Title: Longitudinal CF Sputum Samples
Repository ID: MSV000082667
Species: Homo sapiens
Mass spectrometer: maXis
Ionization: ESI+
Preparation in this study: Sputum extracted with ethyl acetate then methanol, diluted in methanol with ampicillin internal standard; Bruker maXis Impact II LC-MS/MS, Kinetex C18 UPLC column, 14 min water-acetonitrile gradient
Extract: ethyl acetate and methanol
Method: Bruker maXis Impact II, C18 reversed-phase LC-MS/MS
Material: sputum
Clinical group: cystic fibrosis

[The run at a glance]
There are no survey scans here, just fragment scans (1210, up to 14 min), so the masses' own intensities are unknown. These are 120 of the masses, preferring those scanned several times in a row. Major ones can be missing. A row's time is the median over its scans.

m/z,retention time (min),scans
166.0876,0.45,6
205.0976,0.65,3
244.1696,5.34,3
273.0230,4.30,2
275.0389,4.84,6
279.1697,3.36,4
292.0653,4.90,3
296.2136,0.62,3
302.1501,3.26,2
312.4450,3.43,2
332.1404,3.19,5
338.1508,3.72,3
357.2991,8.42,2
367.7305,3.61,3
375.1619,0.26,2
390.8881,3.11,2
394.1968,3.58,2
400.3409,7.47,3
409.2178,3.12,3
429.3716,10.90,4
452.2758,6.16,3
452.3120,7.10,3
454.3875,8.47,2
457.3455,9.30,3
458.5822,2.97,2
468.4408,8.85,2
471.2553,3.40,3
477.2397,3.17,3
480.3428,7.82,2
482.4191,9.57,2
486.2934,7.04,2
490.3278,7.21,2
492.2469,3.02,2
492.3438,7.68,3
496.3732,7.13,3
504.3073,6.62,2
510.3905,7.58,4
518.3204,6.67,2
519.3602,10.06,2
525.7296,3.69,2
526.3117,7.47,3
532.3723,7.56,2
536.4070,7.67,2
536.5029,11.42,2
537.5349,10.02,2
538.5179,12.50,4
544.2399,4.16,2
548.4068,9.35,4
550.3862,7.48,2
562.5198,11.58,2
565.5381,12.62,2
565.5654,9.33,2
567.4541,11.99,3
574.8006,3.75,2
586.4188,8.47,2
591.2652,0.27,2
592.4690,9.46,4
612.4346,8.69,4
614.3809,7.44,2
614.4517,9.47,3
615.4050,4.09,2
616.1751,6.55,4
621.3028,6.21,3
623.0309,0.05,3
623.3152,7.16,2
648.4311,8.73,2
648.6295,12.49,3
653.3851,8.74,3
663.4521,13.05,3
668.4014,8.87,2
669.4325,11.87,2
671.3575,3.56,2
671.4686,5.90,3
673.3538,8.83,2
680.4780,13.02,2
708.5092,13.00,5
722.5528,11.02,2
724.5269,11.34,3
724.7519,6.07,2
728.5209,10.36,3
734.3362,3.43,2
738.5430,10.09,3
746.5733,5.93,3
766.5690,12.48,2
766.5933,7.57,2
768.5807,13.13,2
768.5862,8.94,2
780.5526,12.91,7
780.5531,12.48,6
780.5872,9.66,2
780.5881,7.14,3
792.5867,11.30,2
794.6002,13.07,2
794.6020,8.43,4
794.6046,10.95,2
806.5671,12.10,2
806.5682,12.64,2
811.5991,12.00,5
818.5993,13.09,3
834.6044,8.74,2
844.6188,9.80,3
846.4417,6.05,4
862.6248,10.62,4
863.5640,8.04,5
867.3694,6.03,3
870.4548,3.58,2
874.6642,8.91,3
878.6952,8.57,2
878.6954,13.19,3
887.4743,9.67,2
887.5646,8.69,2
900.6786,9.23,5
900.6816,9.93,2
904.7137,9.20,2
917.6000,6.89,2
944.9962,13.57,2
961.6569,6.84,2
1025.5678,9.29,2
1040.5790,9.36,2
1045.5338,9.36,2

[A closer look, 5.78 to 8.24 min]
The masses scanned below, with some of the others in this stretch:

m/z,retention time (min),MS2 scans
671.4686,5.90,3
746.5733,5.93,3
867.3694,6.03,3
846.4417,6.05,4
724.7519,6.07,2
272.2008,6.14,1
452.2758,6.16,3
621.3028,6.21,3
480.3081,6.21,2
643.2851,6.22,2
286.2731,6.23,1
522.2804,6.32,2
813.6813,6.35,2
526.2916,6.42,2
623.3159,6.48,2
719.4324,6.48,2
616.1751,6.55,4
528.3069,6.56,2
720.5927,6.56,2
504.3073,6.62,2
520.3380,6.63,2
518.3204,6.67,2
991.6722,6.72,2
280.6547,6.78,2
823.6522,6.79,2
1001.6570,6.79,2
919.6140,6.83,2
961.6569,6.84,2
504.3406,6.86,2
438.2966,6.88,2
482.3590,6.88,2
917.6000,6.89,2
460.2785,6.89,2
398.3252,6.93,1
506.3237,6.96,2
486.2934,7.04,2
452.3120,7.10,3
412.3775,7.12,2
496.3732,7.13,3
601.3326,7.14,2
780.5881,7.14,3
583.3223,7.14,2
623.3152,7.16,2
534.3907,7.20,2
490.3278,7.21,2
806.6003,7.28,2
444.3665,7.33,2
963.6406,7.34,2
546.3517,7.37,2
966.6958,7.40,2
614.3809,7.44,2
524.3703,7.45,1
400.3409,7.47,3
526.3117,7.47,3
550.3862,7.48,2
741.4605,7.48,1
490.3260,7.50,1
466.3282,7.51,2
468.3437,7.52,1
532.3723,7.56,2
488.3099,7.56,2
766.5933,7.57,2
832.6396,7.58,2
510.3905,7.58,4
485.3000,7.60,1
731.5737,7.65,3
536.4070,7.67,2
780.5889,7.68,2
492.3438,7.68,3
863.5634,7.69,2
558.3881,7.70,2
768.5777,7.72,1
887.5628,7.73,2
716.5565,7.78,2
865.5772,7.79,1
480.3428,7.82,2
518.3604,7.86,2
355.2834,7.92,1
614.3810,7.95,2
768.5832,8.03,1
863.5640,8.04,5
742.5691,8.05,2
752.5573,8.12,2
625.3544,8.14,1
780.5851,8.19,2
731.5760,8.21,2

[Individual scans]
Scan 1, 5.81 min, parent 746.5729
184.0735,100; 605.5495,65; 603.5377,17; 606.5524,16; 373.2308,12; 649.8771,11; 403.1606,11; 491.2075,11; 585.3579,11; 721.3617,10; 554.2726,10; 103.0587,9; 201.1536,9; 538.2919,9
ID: Ion formula probably C41H81NO8P+.
Annotated peaks: 603.5377 C39H71O4+ | 605.5495 C39H73O4+

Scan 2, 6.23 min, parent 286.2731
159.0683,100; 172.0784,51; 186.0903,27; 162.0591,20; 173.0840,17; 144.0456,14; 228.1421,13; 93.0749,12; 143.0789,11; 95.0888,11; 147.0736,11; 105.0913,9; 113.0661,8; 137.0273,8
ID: Ion formula probably C17H36NO2+. Some main peaks are unassigned, so the spectrum may be mixed.

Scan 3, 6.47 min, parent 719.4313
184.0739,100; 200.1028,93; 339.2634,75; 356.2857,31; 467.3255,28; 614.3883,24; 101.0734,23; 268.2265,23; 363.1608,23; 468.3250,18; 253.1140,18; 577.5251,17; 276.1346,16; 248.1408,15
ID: No confident match or formula.

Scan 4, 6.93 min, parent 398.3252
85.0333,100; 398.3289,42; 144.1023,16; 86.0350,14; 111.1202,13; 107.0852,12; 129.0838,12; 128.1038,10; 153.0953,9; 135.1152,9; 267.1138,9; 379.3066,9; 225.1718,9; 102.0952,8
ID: Composition C23H44NO4+; not identified further. Some main peaks are unassigned, so the spectrum may be mixed.

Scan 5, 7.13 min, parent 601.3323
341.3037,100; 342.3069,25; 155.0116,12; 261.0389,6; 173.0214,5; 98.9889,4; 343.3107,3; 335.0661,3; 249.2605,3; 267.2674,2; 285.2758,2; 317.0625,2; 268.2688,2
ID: Tentatively the lipid LPI 18:0 (C27H53O12P, [M+H]+).
Annotated peaks: 155.0116 C3H8O5P+ | 173.0214 C3H10O6P+ | 341.3037 C21H41O3+

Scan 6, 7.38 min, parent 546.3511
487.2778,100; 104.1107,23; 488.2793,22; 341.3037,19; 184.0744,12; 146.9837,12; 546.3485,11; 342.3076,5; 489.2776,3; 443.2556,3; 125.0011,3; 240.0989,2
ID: Level 3: C26H54NO7P | [M+Na]+ | LPC 18:0 or isomer. The spectrum gives chain length, not branching or attachment site.
Annotated peaks: 146.9837 C4H4O4P+ | 341.3037 C21H41O3+ | 487.2778 C23H45NaO7P+ | 546.3485 precursor

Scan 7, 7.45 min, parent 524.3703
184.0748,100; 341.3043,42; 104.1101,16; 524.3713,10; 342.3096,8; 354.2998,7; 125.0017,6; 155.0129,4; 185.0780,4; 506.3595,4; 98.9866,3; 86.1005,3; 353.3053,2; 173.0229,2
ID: Elutes with scan 6, and together they fit one molecule, C26H54NO7P, as [M+Na]+ there and [M+H]+ here. Level 3: C26H54NO7P | [M+H]+ | LPC 18:0 or isomer.
Annotated peaks: 341.3043 C21H41O3+ | 506.3595 C26H53NO6P+ | 524.3713 precursor

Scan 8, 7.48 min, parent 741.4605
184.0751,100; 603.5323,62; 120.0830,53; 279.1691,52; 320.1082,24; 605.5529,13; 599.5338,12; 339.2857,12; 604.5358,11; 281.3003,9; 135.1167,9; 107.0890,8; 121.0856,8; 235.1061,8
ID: By mass alone: 135.1167 C10H15+.

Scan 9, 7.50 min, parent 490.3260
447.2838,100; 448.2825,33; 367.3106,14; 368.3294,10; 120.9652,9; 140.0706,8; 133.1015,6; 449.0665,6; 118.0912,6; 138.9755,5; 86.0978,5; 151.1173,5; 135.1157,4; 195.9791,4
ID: Tentatively the lipid LPE O-18:0 (C23H50NO6P, [M+Na]+).
Annotated peaks: 86.0978 C5H12N+ | 133.1015 C10H13+ | 140.0706 C7H10NO2+ | 447.2838 C21H45NaO6P+ | 448.2825 C20H44NNaO6P+

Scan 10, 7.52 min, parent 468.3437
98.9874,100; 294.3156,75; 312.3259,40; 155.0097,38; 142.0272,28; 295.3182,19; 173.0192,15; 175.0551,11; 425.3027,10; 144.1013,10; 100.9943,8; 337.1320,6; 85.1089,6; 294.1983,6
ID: Elutes with scan 9, and the two masses fit one molecule, C23H50NO6P, as [M+Na]+ there and [M+H]+ here. Probably LPE O-18:0, C23H50NO6P, as [M+H]+.
Annotated peaks: 142.0272 C2H9NO4P+ | 144.1013 C7H14NO2+ | 155.0097 C3H8O5P+ | 294.3156 C20H40N+ | 312.3259 C20H42NO+ | 425.3027 C21H46O6P+

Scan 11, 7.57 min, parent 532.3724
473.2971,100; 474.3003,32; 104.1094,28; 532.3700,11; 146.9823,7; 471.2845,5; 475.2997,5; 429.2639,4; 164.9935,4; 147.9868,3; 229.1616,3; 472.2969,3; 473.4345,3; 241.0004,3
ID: Probably LPC O-18:0, C26H56NO6P, as [M+Na]+.
Annotated peaks: 146.9823 C2H5NaO4P+ | 473.2971 C23H47NaO6P+ | 532.3700 precursor

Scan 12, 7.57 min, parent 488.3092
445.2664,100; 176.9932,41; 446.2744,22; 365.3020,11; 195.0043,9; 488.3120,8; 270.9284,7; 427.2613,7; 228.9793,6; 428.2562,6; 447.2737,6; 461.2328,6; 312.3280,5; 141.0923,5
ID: Tentatively the lipid LPE O-18:1 (C23H48NO6P, [M+Na]+).
Annotated peaks: 141.0923 C8H13O2+ | 176.9932 C3H7NaO5P+ | 312.3280 C20H42NO+ | 365.3020 C21H42NaO3+ | 427.2613 C21H41NaO5P+ | 428.2562 C20H40NNaO5P+ | 445.2664 C21H43NaO6P+ | 488.3120 precursor

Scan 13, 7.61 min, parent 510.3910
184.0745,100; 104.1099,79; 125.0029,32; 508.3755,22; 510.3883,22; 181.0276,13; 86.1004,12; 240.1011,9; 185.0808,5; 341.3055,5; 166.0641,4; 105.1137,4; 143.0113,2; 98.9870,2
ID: Elutes with scan 11, and the two masses fit one molecule, C26H56NO6P, as [M+Na]+ there and [M+H]+ here. Probably LPC O-18:0, C26H56NO6P, as [M+H]+.
Annotated peaks: 341.3055 C21H41O3+ | 510.3883 precursor

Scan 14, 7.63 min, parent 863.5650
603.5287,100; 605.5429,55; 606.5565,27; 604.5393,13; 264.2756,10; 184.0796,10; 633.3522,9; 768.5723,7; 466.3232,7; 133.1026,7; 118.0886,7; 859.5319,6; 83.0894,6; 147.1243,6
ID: Probably PI 36:2, C45H83O13P, as [M+H]+.
Annotated peaks: 133.1026 C10H13+

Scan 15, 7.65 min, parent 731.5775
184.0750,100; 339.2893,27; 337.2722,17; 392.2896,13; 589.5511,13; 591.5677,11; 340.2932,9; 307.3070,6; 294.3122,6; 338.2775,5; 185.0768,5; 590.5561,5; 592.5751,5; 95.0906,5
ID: Composition C41H81NO7P+; not identified further. Class: Glycerophospholipids. What was isolated is the M+1 isotope of that ion.

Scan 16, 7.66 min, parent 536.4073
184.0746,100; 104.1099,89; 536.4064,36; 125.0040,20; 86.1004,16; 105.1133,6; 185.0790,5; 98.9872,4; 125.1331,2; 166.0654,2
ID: Ion formula probably C28H59NO6P+. This scan alone may not settle the call.

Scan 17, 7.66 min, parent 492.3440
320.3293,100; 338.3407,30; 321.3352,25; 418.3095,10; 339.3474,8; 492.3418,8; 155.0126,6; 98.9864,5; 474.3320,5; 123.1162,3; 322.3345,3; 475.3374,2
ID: Probably LPE O-20:2, C25H50NO6P, as [M+H]+.
Annotated peaks: 320.3293 C22H42N+ | 338.3407 C22H44NO+ | 418.3095 C22H45NO4P+ | 474.3320 C25H49NO5P+ | 492.3418 precursor

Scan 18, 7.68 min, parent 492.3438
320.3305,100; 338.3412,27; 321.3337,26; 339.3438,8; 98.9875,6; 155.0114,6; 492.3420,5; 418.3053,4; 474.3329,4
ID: Probably LPE O-20:2, C25H50NO6P, as [M+H]+.
Annotated peaks: 155.0114 C3H8O5P+ | 320.3305 C22H42N+ | 338.3412 C22H44NO+ | 492.3420 precursor

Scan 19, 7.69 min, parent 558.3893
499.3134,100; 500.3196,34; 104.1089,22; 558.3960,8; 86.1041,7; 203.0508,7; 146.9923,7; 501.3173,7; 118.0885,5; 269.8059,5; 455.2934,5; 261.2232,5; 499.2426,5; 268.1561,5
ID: Ion C28H58NNaO6P+, likely [M+Na]+ of C28H58NO6P; structure open.
Annotated peaks: 261.2232 C18H29O+ | 499.3134 C25H49NaO6P+ | 558.3960 precursor

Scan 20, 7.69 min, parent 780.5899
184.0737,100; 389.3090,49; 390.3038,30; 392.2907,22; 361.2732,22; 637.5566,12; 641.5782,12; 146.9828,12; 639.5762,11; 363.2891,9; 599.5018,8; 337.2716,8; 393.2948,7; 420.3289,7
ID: Ion formula probably C45H83NO7P+. Class: Glycerophospholipids.
Annotated peaks: 337.2716 C21H37O3+ | 361.2732 C23H37O3+ | 363.2891 C23H39O3+ | 392.2907 C20H43NO4P+ | 420.3289 C29H42NO+ | 599.5018 C39H67O4+ | 639.5762 C43H75O3+

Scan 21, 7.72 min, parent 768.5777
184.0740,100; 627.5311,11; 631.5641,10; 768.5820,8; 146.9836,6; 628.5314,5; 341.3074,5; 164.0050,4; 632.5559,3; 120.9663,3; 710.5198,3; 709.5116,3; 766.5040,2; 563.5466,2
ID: Ion formula probably C40H83NO10P+. This scan alone may not settle the call.
Annotated peaks: 146.9836 C4H4O4P+ | 341.3074 C21H41O3+ | 768.5820 precursor

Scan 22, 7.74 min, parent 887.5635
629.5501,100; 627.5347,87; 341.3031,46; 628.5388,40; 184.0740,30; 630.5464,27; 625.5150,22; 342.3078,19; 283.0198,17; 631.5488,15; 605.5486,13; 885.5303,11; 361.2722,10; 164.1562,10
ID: Tentatively the lipid PI 36:1 (C45H85O13P, [M+Na]+). This ion alone may not settle the call.
Annotated peaks: 341.3031 C21H41O3+

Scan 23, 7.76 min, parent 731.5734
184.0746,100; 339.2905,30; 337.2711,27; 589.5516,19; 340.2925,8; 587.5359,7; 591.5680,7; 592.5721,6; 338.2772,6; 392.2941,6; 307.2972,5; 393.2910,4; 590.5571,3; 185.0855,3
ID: Ion formula probably C41H81NO7P+. What was isolated is the M+1 isotope of that ion.

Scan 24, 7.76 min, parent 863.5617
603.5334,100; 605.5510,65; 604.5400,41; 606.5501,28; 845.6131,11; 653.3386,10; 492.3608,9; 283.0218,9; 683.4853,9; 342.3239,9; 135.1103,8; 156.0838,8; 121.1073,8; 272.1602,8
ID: Ion C45H84O13P+, likely [M+H]+ of C45H83O13P; structure open.
Annotated peaks: 603.5334 C39H71O4+ | 605.5510 C39H73O4+

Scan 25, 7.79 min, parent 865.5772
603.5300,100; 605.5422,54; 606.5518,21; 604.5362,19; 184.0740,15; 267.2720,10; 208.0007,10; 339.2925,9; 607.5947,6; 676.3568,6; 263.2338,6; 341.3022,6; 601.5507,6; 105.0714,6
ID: Elutes with scan 22, and together they fit one molecule, C45H85O13P, as [M+Na]+ there and [M+H]+ here. Probably PI 36:1, C45H85O13P, as [M+H]+.
Annotated peaks: 339.2925 C21H39O3+

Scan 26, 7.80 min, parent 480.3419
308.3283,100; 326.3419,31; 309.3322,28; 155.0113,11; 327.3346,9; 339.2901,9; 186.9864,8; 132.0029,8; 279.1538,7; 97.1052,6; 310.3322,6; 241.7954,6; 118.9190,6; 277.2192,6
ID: Composition C24H51NO6P+; not identified further. This scan alone may not settle the call.

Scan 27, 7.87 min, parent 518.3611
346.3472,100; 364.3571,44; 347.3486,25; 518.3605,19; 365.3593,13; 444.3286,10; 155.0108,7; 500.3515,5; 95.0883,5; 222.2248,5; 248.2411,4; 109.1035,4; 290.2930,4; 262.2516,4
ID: Tentatively the lipid LPE O-22:3 (C27H52NO6P, [M+H]+). This scan alone may not settle the call.
Annotated peaks: 155.0108 C3H8O5P+ | 346.3472 C24H44N+ | 364.3571 C24H46NO+ | 500.3515 C27H51NO5P+ | 518.3605 precursor

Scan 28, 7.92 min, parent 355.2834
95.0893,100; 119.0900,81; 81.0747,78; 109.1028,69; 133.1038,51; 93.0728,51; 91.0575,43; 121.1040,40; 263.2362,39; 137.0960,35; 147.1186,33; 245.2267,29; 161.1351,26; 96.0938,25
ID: Unassigned.

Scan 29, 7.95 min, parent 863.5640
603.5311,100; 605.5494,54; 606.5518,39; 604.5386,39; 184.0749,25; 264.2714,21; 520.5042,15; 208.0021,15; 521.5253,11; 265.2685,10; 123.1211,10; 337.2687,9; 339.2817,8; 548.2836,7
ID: Ion C45H84O13P+, likely [M+H]+ of C45H83O13P; structure open.
Annotated peaks: 605.5494 C39H73O4+

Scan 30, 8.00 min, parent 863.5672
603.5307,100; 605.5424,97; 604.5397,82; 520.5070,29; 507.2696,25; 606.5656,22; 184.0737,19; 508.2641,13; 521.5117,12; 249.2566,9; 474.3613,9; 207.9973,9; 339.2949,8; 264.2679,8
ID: Ion formula probably C45H84O13P+.
Annotated peaks: 249.2566 C18H33+ | 507.2696 C24H44O9P+

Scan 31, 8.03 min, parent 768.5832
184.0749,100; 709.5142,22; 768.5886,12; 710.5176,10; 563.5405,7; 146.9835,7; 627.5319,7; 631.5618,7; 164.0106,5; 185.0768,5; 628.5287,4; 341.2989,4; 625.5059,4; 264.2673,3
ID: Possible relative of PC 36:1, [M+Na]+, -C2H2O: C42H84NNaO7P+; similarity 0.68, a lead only. Mass differences fit C3H9N to 709.5142.

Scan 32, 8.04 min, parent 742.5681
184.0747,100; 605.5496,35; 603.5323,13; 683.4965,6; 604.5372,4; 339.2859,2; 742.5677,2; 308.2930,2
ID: Ion C42H81NO7P+, likely [M+H]+ of C42H80NO7P; structure open. Class: Glycerophospholipids. This scan alone may not settle the call.
Annotated peaks: 603.5323 C39H71O4+ | 605.5496 C39H73O4+ | 683.4965 C39H72O7P+ | 742.5677 precursor

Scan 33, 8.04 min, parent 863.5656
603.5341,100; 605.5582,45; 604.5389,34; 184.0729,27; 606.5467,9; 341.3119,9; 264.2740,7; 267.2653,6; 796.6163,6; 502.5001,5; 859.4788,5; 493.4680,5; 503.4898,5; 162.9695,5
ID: Ion C45H84O13P+, likely [M+H]+ of C45H83O13P; structure open.
Annotated peaks: 603.5341 C39H71O4+

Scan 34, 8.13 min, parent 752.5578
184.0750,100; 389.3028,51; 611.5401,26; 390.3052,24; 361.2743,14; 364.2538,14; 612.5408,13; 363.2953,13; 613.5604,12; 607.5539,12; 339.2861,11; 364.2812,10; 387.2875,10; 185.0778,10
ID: Ion formula probably C43H79NO7P+.
Annotated peaks: 361.2743 C23H37O3+ | 387.2875 C25H39O3+ | 389.3028 C25H41O3+ | 611.5401 C41H71O3+ | 613.5604 C41H73O3+

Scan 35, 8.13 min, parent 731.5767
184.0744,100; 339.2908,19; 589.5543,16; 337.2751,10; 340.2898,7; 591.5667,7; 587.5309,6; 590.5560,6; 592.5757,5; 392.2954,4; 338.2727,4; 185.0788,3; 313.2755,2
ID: Ion formula probably C41H81NO7P+. What was isolated is the M+1 isotope of that ion.

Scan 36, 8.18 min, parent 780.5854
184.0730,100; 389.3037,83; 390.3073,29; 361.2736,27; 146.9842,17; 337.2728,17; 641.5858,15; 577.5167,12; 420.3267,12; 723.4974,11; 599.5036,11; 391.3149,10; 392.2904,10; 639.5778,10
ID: Ion formula probably C45H83NO7P+.
Annotated peaks: 146.9842 C4H4O4P+ | 337.2728 C21H37O3+ | 361.2736 C23H37O3+ | 389.3037 C25H41O3+ | 392.2904 C20H43NO4P+ | 577.5167 C37H69O4+ | 599.5036 C39H67O4+ | 641.5858 C43H77O3+

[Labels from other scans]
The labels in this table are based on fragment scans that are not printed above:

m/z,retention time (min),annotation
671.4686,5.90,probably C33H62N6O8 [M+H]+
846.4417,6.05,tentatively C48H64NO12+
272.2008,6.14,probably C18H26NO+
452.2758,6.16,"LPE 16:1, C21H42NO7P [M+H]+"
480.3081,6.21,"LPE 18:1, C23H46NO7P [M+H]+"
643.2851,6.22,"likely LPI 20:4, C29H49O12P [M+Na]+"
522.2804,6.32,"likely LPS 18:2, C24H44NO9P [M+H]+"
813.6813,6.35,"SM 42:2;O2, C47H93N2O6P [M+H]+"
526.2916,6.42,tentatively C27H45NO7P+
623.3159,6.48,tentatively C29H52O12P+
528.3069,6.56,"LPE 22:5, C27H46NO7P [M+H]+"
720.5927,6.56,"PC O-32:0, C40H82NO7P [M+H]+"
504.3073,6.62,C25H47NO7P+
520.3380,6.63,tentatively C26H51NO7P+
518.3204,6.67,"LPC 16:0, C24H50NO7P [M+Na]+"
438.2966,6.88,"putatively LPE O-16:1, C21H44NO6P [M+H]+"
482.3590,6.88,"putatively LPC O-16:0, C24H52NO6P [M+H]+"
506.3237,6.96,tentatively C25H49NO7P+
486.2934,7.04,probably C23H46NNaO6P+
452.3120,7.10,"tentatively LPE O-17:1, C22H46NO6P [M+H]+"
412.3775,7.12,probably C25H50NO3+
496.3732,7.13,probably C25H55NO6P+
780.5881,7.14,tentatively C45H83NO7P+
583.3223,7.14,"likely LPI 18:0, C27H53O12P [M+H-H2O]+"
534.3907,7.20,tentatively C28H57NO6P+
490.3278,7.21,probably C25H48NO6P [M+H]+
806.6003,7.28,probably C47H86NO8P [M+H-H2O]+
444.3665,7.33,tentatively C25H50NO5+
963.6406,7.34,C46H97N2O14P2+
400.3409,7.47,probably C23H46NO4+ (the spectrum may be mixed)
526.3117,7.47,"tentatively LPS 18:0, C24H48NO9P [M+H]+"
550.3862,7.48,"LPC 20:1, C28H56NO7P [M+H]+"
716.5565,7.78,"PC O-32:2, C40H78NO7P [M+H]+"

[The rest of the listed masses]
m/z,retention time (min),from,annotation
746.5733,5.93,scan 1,tentatively C41H81NO8P+
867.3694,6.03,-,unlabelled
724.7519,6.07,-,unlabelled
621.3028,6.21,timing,probably [M+H]+ of the molecule that gives 643.2851 (likely LPI 20:4)
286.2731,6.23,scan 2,tentatively C17H36NO2+ (the spectrum may be mixed)
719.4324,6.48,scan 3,unlabelled
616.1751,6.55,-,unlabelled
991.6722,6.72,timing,probably [2M+H]+ of the molecule that gives 518.3204 (LPC 16:0)
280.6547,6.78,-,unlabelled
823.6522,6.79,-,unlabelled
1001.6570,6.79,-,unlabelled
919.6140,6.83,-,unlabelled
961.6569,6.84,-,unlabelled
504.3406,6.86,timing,probably [M+Na]+ of the molecule that gives 482.3590 (putatively LPC O-16:0)
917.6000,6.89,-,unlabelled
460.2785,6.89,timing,probably [M+Na]+ of the molecule that gives 438.2966 (putatively LPE O-16:1)
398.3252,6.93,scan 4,probably C23H44NO4+ (the spectrum may be mixed)
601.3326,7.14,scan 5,"tentatively LPI 18:0, C27H53O12P [M+H]+"
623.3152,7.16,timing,probably [M+Na]+ of the molecule that gives 601.3326 (tentatively LPI 18:0)
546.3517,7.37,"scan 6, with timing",probably [M+Na]+ of the molecule that gives 524.3703 (tentatively LPC 18:0 or an isomer)
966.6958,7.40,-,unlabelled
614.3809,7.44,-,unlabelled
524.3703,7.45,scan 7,"tentatively LPC 18:0 or an isomer, C26H54NO7P [M+H]+"
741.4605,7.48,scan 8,unlabelled
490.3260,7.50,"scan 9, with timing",probably [M+Na]+ of the molecule that gives 468.3437 (likely LPE O-18:0)
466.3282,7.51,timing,probably [M+H]+ of the molecule that gives 488.3099 (tentatively LPE O-18:1)
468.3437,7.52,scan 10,"likely LPE O-18:0, C23H50NO6P [M+H]+"
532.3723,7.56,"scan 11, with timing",probably [M+Na]+ of the molecule that gives 510.3905 (likely LPC O-18:0)
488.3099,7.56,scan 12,"tentatively LPE O-18:1, C23H48NO6P [M+Na]+"
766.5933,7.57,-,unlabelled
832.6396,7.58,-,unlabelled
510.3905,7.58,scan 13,"likely LPC O-18:0, C26H56NO6P [M+H]+"
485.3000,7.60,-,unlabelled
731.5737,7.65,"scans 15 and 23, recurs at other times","perhaps an isotope peak of C41H81NO7P+ (perhaps background, or a peak's tail)"
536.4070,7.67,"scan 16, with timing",probably [M+H]+ of the molecule that gives 558.3881 (C28H58NO6P)
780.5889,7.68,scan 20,tentatively C45H83NO7P+
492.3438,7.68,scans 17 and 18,"likely LPE O-20:2, C25H50NO6P [M+H]+"
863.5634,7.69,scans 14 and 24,"likely PI 36:2, C45H83O13P [M+H]+"
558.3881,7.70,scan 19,probably C28H58NO6P [M+Na]+
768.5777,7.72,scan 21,tentatively C40H83NO10P+
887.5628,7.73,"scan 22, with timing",probably [M+Na]+ of the molecule that gives 865.5772 (likely PI 36:1)
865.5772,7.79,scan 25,"likely PI 36:1, C45H85O13P [M+H]+"
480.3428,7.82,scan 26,probably C24H51NO6P+
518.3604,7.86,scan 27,"tentatively LPE O-22:3, C27H52NO6P [M+H]+"
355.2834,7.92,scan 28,unlabelled
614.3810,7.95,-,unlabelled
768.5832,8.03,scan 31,unlabelled
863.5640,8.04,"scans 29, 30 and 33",probably C45H83O13P [M+H]+
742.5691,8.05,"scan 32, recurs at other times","probably C42H80NO7P [M+H]+ (perhaps background, or a peak's tail)"
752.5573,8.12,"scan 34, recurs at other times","tentatively C43H79NO7P+ (perhaps background, or a peak's tail)"
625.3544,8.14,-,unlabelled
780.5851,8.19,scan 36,tentatively C45H83NO7P+
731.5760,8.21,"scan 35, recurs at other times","perhaps an isotope peak of C41H81NO7P+ (perhaps background, or a peak's tail)"

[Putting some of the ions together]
- At 6.22 min, 2 masses probably come from one molecule, likely LPI 20:4 (C29H49O12P): 643.2851 [M+Na]+ and 621.3028 [M+H]+.
- At 6.67 min, 2 masses probably come from one molecule, LPC 16:0 (C24H50NO7P): 518.3204 [M+Na]+ and 991.6722 [2M+H]+.
- At 6.88 min, 2 masses probably come from one molecule, putatively LPE O-16:1 (C21H44NO6P): 438.2966 [M+H]+ and 460.2785 [M+Na]+.
- At 6.88 min, 2 masses probably come from one molecule, putatively LPC O-16:0 (C24H52NO6P): 482.3590 [M+H]+ and 504.3406 [M+Na]+.
- At 7.14 min, 2 masses probably come from one molecule, tentatively LPI 18:0 (C27H53O12P): 601.3326 [M+H]+ and 623.3152 [M+Na]+.
- At 7.45 min, 2 masses probably come from one molecule, tentatively LPC 18:0 or an isomer (C26H54NO7P): 524.3703 [M+H]+ and 546.3517 [M+Na]+.
- At 7.52 min, 2 masses probably come from one molecule, likely LPE O-18:0 (C23H50NO6P): 468.3437 [M+H]+ and 490.3260 [M+Na]+.
- At 7.56 min, 2 masses probably come from one molecule, tentatively LPE O-18:1 (C23H48NO6P): 488.3099 [M+Na]+ and 466.3282 [M+H]+.
- At 7.58 min, 2 masses probably come from one molecule, likely LPC O-18:0 (C26H56NO6P): 510.3905 [M+H]+ and 532.3723 [M+Na]+.
- At 7.70 min, 2 masses probably come from one molecule, C28H58NO6P: 558.3881 [M+Na]+ and 536.4070 [M+H]+.
- At 7.79 min, 2 masses probably come from one molecule, likely PI 36:1 (C45H85O13P): 865.5772 [M+H]+ and 887.5628 [M+Na]+.